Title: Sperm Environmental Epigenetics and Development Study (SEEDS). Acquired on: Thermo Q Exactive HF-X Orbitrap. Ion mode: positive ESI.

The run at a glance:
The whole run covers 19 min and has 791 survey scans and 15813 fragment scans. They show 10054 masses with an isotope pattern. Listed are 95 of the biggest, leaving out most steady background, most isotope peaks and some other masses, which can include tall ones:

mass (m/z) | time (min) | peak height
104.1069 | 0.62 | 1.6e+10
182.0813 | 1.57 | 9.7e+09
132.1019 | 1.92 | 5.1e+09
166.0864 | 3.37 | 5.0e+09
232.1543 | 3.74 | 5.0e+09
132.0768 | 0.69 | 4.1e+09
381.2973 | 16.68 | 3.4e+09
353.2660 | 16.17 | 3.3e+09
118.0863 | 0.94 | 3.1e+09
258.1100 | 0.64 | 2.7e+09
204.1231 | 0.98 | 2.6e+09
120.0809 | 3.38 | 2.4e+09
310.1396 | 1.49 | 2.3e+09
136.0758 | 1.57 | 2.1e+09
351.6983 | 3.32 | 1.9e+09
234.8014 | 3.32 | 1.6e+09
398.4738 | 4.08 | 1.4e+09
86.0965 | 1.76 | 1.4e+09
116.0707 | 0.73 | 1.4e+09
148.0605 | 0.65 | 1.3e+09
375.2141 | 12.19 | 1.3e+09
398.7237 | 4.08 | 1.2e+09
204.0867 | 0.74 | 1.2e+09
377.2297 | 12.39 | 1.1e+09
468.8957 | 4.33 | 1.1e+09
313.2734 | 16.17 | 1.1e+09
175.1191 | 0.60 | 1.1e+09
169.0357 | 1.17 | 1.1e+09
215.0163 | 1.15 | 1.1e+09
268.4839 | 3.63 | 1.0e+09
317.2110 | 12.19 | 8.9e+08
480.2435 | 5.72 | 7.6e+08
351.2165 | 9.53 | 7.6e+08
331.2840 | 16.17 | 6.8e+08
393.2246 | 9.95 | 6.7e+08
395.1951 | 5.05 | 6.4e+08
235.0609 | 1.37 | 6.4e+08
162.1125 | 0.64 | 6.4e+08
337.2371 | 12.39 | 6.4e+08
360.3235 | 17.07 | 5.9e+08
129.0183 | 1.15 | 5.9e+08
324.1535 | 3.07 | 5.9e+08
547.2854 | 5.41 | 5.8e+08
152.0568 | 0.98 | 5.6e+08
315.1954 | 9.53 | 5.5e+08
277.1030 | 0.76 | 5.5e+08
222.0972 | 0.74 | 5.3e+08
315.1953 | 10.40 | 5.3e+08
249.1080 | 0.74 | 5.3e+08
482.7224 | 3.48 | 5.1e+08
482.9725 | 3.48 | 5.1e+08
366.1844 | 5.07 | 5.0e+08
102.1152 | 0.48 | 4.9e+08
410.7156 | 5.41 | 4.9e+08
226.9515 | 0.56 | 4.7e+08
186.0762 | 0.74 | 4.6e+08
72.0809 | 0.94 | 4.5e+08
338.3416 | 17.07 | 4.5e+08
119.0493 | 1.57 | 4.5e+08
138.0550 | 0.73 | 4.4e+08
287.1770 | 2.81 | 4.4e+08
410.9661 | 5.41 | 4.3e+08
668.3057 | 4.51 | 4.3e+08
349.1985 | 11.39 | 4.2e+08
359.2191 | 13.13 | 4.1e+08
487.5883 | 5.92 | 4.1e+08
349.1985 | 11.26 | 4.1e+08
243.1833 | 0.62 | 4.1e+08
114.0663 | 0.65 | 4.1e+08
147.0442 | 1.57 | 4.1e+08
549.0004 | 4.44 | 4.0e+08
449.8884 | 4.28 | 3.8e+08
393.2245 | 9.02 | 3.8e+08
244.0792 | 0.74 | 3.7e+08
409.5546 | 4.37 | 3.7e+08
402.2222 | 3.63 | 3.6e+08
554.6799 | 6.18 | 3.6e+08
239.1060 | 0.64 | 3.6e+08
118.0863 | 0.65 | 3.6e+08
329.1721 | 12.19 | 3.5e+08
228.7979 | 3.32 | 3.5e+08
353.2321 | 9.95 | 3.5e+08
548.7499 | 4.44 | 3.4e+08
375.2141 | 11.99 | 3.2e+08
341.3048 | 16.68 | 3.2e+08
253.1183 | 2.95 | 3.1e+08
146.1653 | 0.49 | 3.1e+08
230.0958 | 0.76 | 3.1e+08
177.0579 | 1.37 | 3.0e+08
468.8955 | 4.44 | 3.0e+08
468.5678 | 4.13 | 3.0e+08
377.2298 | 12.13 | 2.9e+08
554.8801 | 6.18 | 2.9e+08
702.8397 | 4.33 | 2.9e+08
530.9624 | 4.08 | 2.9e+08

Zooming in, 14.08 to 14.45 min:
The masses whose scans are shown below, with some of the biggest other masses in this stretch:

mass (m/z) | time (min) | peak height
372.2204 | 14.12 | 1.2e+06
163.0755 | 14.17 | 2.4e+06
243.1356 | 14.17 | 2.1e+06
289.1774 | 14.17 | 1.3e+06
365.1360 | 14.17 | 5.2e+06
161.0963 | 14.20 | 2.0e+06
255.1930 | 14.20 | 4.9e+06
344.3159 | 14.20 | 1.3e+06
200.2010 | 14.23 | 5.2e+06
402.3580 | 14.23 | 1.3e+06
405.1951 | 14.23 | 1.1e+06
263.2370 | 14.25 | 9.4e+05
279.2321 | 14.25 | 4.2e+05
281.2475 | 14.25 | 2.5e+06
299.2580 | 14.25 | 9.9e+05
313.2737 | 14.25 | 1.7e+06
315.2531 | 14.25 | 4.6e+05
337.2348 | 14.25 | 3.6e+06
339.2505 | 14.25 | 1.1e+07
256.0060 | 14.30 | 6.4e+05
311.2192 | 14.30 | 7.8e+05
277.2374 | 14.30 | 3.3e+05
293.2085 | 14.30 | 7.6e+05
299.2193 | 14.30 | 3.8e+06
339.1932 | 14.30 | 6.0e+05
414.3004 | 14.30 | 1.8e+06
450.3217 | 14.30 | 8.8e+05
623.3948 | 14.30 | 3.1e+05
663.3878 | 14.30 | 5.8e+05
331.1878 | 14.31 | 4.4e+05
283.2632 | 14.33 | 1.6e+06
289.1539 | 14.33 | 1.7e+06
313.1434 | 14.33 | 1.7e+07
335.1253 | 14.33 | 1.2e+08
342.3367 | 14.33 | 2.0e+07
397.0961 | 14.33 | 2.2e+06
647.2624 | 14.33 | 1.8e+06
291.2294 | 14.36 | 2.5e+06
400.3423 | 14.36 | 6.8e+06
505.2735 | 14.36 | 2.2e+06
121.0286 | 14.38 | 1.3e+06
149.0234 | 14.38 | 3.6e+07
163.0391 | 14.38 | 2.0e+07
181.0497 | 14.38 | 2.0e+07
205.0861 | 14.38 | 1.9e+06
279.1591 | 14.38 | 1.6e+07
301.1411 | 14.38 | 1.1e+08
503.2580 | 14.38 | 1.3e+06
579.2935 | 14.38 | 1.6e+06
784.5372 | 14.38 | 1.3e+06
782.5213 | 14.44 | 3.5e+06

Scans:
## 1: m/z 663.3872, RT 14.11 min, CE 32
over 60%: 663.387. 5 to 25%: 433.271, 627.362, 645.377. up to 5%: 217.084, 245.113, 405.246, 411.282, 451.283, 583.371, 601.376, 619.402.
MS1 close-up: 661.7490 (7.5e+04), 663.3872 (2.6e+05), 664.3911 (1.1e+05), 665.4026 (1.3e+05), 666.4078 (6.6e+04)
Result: Ion formula probably C38H56NaO8+. Confidence 0.74.
Assigned peaks:
  217.084: C11H14NaO3+
  405.246: C18H38NaO8+
  433.271: C27H38NaO3+
  451.283: C27H40NaO4+
  601.376: C35H53O8+
  645.377: C38H54NaO7+
  663.387: C38H56NaO8+ (precursor)
Candidates for C38H56O8 [M+Na]+, with the chance of each:
  CC(C)C(C)C1OC1C(C)(O)C1CCC2(O)C3=CC(=O)C4CC(O)C(O)CC4(C)C3CCC12CCc1cc(O)cc(CCCO)c1 0.12
  not listed 0.88

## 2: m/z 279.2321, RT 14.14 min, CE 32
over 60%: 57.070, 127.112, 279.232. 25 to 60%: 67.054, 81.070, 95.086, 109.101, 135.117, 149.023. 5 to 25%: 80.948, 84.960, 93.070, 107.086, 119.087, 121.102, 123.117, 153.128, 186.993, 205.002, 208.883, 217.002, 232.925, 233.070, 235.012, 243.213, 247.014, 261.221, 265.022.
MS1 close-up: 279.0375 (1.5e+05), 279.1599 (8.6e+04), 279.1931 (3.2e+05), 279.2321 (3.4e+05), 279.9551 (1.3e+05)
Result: Ion formula C18H31O2+; adduct and structure open. Confidence 1.00.
Assigned peaks:
  57.070: C4H9+
  67.054: C5H7+
  81.070: C6H9+
  93.070: C7H9+
  95.086: C7H11+
  107.086: C8H11+
  109.101: C8H13+
  119.087: C9H11+
  121.102: C9H13+
  123.117: C9H15+
  127.112: C8H15O+
  135.117: C10H15+
  153.128: C10H17O+
  261.221: C18H29O+
  279.232: C18H31O2+ (precursor)

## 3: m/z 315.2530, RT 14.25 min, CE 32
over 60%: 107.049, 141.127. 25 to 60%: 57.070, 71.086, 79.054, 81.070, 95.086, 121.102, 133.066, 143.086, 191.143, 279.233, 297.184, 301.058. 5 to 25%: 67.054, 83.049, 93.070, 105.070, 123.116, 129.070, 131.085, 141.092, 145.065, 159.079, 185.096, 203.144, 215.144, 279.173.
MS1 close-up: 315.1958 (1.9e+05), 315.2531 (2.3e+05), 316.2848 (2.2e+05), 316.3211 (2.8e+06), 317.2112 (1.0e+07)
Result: Ion formula C18H35O4+; adduct and structure open. Confidence 0.95.
Assigned peaks:
  57.070: C4H9+
  67.054: C5H7+
  71.086: C5H11+
  79.054: C6H7+
  81.070: C6H9+
  83.049: C5H7O+
  93.070: C7H9+
  95.086: C7H11+
  105.070: C8H9+
  107.049: C7H7O+
  121.102: C9H13+
  123.116: C9H15+
  129.070: C10H9+
  131.085: C10H11+
  141.092: C8H13O2+
  141.127: C9H17O+
  143.086: C11H11+
  279.233: C18H31O2+

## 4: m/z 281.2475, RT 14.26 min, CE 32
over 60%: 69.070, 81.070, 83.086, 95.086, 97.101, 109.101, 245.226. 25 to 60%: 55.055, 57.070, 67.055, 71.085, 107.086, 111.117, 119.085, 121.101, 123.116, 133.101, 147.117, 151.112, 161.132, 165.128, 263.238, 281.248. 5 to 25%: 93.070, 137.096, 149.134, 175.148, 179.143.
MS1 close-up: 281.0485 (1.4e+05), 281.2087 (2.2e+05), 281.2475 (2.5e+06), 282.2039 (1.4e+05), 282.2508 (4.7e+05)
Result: Ion formula C18H33O2+; adduct and structure open. Confidence 1.00. Class: Fatty Acyls.
Assigned peaks:
  55.055: C4H7+
  57.070: C4H9+
  67.055: C5H7+
  69.070: C5H9+
  71.085: C5H11+
  81.070: C6H9+
  83.086: C6H11+
  93.070: C7H9+
  95.086: C7H11+
  97.101: C7H13+
  107.086: C8H11+
  109.101: C8H13+
  111.117: C8H15+
  119.085: C9H11+
  121.101: C9H13+
  123.116: C9H15+
  133.101: C10H13+
  137.096: C9H13O+
  147.117: C11H15+
  151.112: C10H15O+
  165.128: C11H17O+
  179.143: C12H19O+
  245.226: C18H29+
  263.238: C18H31O+
  281.248: C18H33O2+ (precursor)

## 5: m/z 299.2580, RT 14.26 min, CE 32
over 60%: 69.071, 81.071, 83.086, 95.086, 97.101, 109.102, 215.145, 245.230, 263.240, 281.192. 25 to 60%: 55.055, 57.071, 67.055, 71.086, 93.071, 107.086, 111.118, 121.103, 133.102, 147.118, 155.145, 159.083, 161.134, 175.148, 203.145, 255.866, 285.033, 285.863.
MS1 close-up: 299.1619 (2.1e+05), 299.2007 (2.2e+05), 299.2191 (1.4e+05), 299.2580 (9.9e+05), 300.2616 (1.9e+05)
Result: Ion formula C18H35O3+; adduct and structure open.

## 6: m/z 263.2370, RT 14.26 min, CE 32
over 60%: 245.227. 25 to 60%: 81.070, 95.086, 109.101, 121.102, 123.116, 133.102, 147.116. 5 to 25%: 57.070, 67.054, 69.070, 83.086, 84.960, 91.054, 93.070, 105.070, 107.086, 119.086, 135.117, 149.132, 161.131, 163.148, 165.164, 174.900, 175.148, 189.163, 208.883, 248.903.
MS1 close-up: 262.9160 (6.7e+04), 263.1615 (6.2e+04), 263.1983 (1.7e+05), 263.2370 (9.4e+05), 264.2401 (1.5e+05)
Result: Comes out with scan 4, whose fragments include this mass, so it may be a piece broken off in the ion source. Without that clue: Mass differences fit H2O to 245.227. Ranked ion formulas (unconfirmed): C18H31O+ 0.97. Under C18H31O+: fragment formulas: 245.227 C18H29+, 175.148 C13H19+, 165.164 C12H21+, 163.148 C12H19+, 149.132 C11H17+, 147.116 C11H15+, 135.117 C10H15+, 133.102 C10H13+, 123.116 C9H15+, 121.102 C9H13+, 119.086 C9H11+, 109.101 C8H13+, 107.086 C8H11+, 105.070 C8H9+, 95.086 C7H11+, 93.070 C7H9+, 91.054 C7H7+, 83.086 C6H11+, 81.070 C6H9+, 69.070 C5H9+, 67.054 C5H7+, 57.070 C4H9+. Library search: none.

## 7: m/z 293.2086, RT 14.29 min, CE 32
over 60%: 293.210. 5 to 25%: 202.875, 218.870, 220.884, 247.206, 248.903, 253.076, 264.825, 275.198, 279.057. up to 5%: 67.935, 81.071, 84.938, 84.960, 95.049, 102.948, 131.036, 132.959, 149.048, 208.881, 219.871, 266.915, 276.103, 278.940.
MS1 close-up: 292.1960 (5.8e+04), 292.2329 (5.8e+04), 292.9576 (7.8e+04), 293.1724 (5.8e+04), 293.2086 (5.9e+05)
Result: Likely inorganic or metal-containing ion. This scan alone may not settle the call. Confidence 0.78.

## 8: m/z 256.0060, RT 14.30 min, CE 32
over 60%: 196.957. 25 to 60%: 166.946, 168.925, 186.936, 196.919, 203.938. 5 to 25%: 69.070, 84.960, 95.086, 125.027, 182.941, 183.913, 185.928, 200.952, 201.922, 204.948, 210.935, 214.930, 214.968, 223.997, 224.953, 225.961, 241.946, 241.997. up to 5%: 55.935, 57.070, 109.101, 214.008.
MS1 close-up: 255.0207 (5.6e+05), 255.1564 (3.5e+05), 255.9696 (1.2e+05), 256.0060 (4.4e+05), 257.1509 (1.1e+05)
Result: Likely inorganic or metal-containing ion. Confidence 0.80.

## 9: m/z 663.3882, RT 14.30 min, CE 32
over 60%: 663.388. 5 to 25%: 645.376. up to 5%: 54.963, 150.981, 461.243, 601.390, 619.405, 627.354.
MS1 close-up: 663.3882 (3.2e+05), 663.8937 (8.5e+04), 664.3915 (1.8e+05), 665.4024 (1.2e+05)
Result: Ion formula probably C38H56NaO8+. Confidence 0.54.
Assigned peaks:
  645.376: C38H54NaO7+
  663.388: C38H56NaO8+ (precursor)
Candidates for C38H56O8 [M+Na]+, with the chance of each:
  CC(C)C(C)C1OC1C(C)(O)C1CCC2(O)C3=CC(=O)C4CC(O)C(O)CC4(C)C3CCC12CCc1cc(O)cc(CCCO)c1 0.12
  not listed 0.88

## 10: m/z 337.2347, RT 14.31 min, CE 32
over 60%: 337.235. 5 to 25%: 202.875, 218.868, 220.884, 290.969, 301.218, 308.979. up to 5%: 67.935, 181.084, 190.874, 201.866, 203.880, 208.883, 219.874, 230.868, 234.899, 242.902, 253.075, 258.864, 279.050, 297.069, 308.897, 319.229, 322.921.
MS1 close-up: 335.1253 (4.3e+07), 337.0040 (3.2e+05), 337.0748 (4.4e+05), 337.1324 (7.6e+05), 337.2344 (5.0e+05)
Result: Ion formula probably C18H34NaO4+. Another ion of the same compound would help confirm this. The spectrum may be mixed.

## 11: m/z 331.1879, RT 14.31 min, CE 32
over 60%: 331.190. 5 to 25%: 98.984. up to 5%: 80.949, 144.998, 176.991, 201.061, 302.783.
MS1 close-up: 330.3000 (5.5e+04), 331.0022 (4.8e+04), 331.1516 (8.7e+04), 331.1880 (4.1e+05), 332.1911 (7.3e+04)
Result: Ion formula C18H28NaO4+; adduct and structure open. This scan alone may not settle the call.

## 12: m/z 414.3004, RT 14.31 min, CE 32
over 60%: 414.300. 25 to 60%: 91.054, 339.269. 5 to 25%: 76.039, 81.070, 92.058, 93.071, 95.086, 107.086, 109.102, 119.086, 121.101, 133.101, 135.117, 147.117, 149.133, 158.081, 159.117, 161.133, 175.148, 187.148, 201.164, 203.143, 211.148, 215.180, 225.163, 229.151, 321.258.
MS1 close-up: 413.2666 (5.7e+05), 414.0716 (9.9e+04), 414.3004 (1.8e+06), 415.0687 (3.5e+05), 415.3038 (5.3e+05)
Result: Ion formula C26H40NO3+; adduct and structure open. Confidence 1.00. Class: Steroids and steroid derivatives.
Assigned peaks:
  76.039: C2H6NO2+
  81.070: C6H9+
  91.054: C7H7+
  93.071: C7H9+
  95.086: C7H11+
  107.086: C8H11+
  109.102: C8H13+
  119.086: C9H11+
  121.101: C9H13+
  133.101: C10H13+
  135.117: C10H15+
  147.117: C11H15+
  149.133: C11H17+
  158.081: C7H12NO3+
  159.117: C12H15+
  161.133: C12H17+
  175.148: C13H19+
  187.148: C14H19+
  201.164: C15H21+
  203.143: C14H19O+
  211.148: C16H19+
  215.180: C16H23+
  225.163: C17H21+
  321.258: C24H33+
  339.269: C24H35O+
  414.300: C26H40NO3+ (precursor)

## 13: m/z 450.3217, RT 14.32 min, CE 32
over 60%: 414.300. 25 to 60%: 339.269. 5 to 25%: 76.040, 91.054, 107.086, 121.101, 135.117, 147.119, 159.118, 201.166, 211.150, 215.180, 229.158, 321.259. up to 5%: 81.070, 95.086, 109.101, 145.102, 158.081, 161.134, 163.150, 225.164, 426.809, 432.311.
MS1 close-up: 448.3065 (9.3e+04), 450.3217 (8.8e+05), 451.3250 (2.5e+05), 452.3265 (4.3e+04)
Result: Glycoursodeoxycholic acid, CC(CCC(=O)NCC(=O)O)C1CCC2C3C(O)CC4CC(O)CCC4(C)C3CCC12C or a close isomer (C26H43NO5, [M+H]+). Confidence 0.97. Class: Steroids and steroid derivatives.
Assigned peaks:
  76.040: C2H6NO2+
  81.070: C6H9+
  91.054: C7H7+
  95.086: C7H11+
  107.086: C8H11+
  109.101: C8H13+
  121.101: C9H13+
  135.117: C10H15+
  158.081: C7H12NO3+
  159.118: C12H15+
  215.180: C16H23+
  225.164: C17H21+
  229.158: C16H21O+
  321.259: C24H33+
  339.269: C24H35O+
  414.300: C26H40NO3+
  432.311: C26H42NO4+

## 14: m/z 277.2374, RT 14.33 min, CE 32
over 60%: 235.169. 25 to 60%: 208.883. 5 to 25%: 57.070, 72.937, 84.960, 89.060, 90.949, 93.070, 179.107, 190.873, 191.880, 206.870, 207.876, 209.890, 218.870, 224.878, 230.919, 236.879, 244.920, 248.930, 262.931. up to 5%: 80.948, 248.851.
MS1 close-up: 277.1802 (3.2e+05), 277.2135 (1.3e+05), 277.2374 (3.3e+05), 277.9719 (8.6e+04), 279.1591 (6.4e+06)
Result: By mass alone: 89.060 C4H9O2+, 57.070 C4H9+. No formula scored well. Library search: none. The spectrum may be mixed.

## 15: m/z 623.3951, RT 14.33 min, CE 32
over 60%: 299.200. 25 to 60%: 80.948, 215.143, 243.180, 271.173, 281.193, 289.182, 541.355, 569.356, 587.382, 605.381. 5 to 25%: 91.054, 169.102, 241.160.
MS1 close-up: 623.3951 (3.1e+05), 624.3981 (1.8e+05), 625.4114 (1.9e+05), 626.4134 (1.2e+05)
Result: Ion formula probably C38H55O7+.

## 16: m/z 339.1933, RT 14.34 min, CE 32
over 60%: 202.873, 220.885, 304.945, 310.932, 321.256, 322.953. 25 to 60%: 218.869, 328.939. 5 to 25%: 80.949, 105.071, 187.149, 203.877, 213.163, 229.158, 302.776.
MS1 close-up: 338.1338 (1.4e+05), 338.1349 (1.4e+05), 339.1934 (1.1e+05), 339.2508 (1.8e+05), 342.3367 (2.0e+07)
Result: Ion formula C20H28NaO3+; adduct and structure open. Another ion of the same compound would help confirm this. The spectrum may be mixed.

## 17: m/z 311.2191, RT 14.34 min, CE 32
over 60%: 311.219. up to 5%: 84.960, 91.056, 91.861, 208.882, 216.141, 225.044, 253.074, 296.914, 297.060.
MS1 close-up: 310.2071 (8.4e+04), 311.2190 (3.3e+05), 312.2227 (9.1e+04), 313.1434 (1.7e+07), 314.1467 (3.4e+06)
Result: Ion formula probably C16H32NaO4+. This scan alone may not settle the call.

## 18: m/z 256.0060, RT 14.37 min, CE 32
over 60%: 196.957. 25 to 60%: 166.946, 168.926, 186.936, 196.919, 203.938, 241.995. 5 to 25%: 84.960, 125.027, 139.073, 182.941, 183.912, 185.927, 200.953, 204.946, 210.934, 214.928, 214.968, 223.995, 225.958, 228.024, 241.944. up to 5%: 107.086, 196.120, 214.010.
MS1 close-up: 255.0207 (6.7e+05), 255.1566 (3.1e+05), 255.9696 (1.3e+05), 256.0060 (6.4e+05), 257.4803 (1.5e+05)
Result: Likely inorganic or metal-containing ion. Confidence 0.80.

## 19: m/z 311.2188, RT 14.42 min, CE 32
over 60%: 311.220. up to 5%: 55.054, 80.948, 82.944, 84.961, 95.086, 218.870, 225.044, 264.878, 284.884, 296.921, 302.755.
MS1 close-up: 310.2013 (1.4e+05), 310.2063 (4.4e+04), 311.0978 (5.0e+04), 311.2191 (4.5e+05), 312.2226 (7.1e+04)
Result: Ion formula probably C16H32NaO4+. This scan alone may not settle the call.

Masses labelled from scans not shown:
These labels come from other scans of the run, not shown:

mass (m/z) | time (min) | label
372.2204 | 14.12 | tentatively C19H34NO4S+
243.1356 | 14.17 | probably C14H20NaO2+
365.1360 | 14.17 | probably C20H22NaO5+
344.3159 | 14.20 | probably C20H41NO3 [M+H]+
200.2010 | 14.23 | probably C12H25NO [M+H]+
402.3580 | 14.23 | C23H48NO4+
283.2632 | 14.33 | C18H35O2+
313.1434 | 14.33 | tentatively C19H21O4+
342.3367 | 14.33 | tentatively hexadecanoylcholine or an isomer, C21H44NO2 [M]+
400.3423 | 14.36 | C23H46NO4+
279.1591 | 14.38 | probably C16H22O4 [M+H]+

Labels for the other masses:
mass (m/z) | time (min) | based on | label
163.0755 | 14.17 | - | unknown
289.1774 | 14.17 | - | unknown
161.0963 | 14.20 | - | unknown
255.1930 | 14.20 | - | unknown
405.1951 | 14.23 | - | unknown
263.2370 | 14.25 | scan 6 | unknown
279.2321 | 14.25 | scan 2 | C18H31O2+
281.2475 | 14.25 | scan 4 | C18H33O2+
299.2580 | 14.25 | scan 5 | probably C18H35O3+
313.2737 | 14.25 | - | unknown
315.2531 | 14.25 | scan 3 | C18H35O4+
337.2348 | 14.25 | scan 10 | tentatively C18H34NaO4+ (the spectrum may be mixed)
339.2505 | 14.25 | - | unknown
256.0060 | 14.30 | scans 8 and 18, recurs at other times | probably an inorganic or metal-containing ion (perhaps background, or a peak's tail)
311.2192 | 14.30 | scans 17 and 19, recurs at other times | tentatively C16H32NaO4+ (perhaps background, or a peak's tail)
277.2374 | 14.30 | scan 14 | unknown
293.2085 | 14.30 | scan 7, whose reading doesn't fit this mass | unknown
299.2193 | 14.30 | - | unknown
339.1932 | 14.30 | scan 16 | probably C20H28NaO3+ (the spectrum may be mixed)
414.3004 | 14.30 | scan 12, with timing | probably [M+H-2H2O]+ of the molecule that gives 450.3217 (Glycoursodeoxycholic acid or an isomer)
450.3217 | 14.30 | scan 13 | Glycoursodeoxycholic acid or an isomer, C26H43NO5 [M+H]+
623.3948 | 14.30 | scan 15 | tentatively C38H55O7+
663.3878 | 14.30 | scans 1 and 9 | tentatively C38H56NaO8+
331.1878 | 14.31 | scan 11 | probably C18H28NaO4+
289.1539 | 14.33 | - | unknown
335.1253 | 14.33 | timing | probably [M+Na]+ of the molecule that gives 313.1434 (tentatively C19H20O4)
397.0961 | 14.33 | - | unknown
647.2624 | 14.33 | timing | probably [2M+Na]+ of the molecule that gives 313.1434 (tentatively C19H20O4)
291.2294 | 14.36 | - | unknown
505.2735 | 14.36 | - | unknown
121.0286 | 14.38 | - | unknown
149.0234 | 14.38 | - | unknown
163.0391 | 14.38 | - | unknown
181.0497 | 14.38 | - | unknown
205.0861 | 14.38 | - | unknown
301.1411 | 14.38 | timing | probably [M+Na]+ of the molecule that gives 279.1591 (C16H22O4)
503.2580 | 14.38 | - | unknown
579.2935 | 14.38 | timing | probably [2M+Na]+ of the molecule that gives 279.1591 (C16H22O4)
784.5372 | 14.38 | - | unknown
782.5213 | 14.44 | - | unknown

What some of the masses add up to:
- At 14.30 min, 2 masses probably come from one molecule, Glycoursodeoxycholic acid or an isomer (C26H43NO5): 450.3217 [M+H]+ and 414.3004 [M+H-2H2O]+.
- At 14.33 min, 3 masses probably come from one molecule, C19H20O4: 313.1434 [M+H]+, 335.1253 [M+Na]+ and 647.2624 [2M+Na]+.
- At 14.38 min, 3 masses probably come from one molecule, C16H22O4: 279.1591 [M+H]+, 301.1411 [M+Na]+ and 579.2935 [2M+Na]+.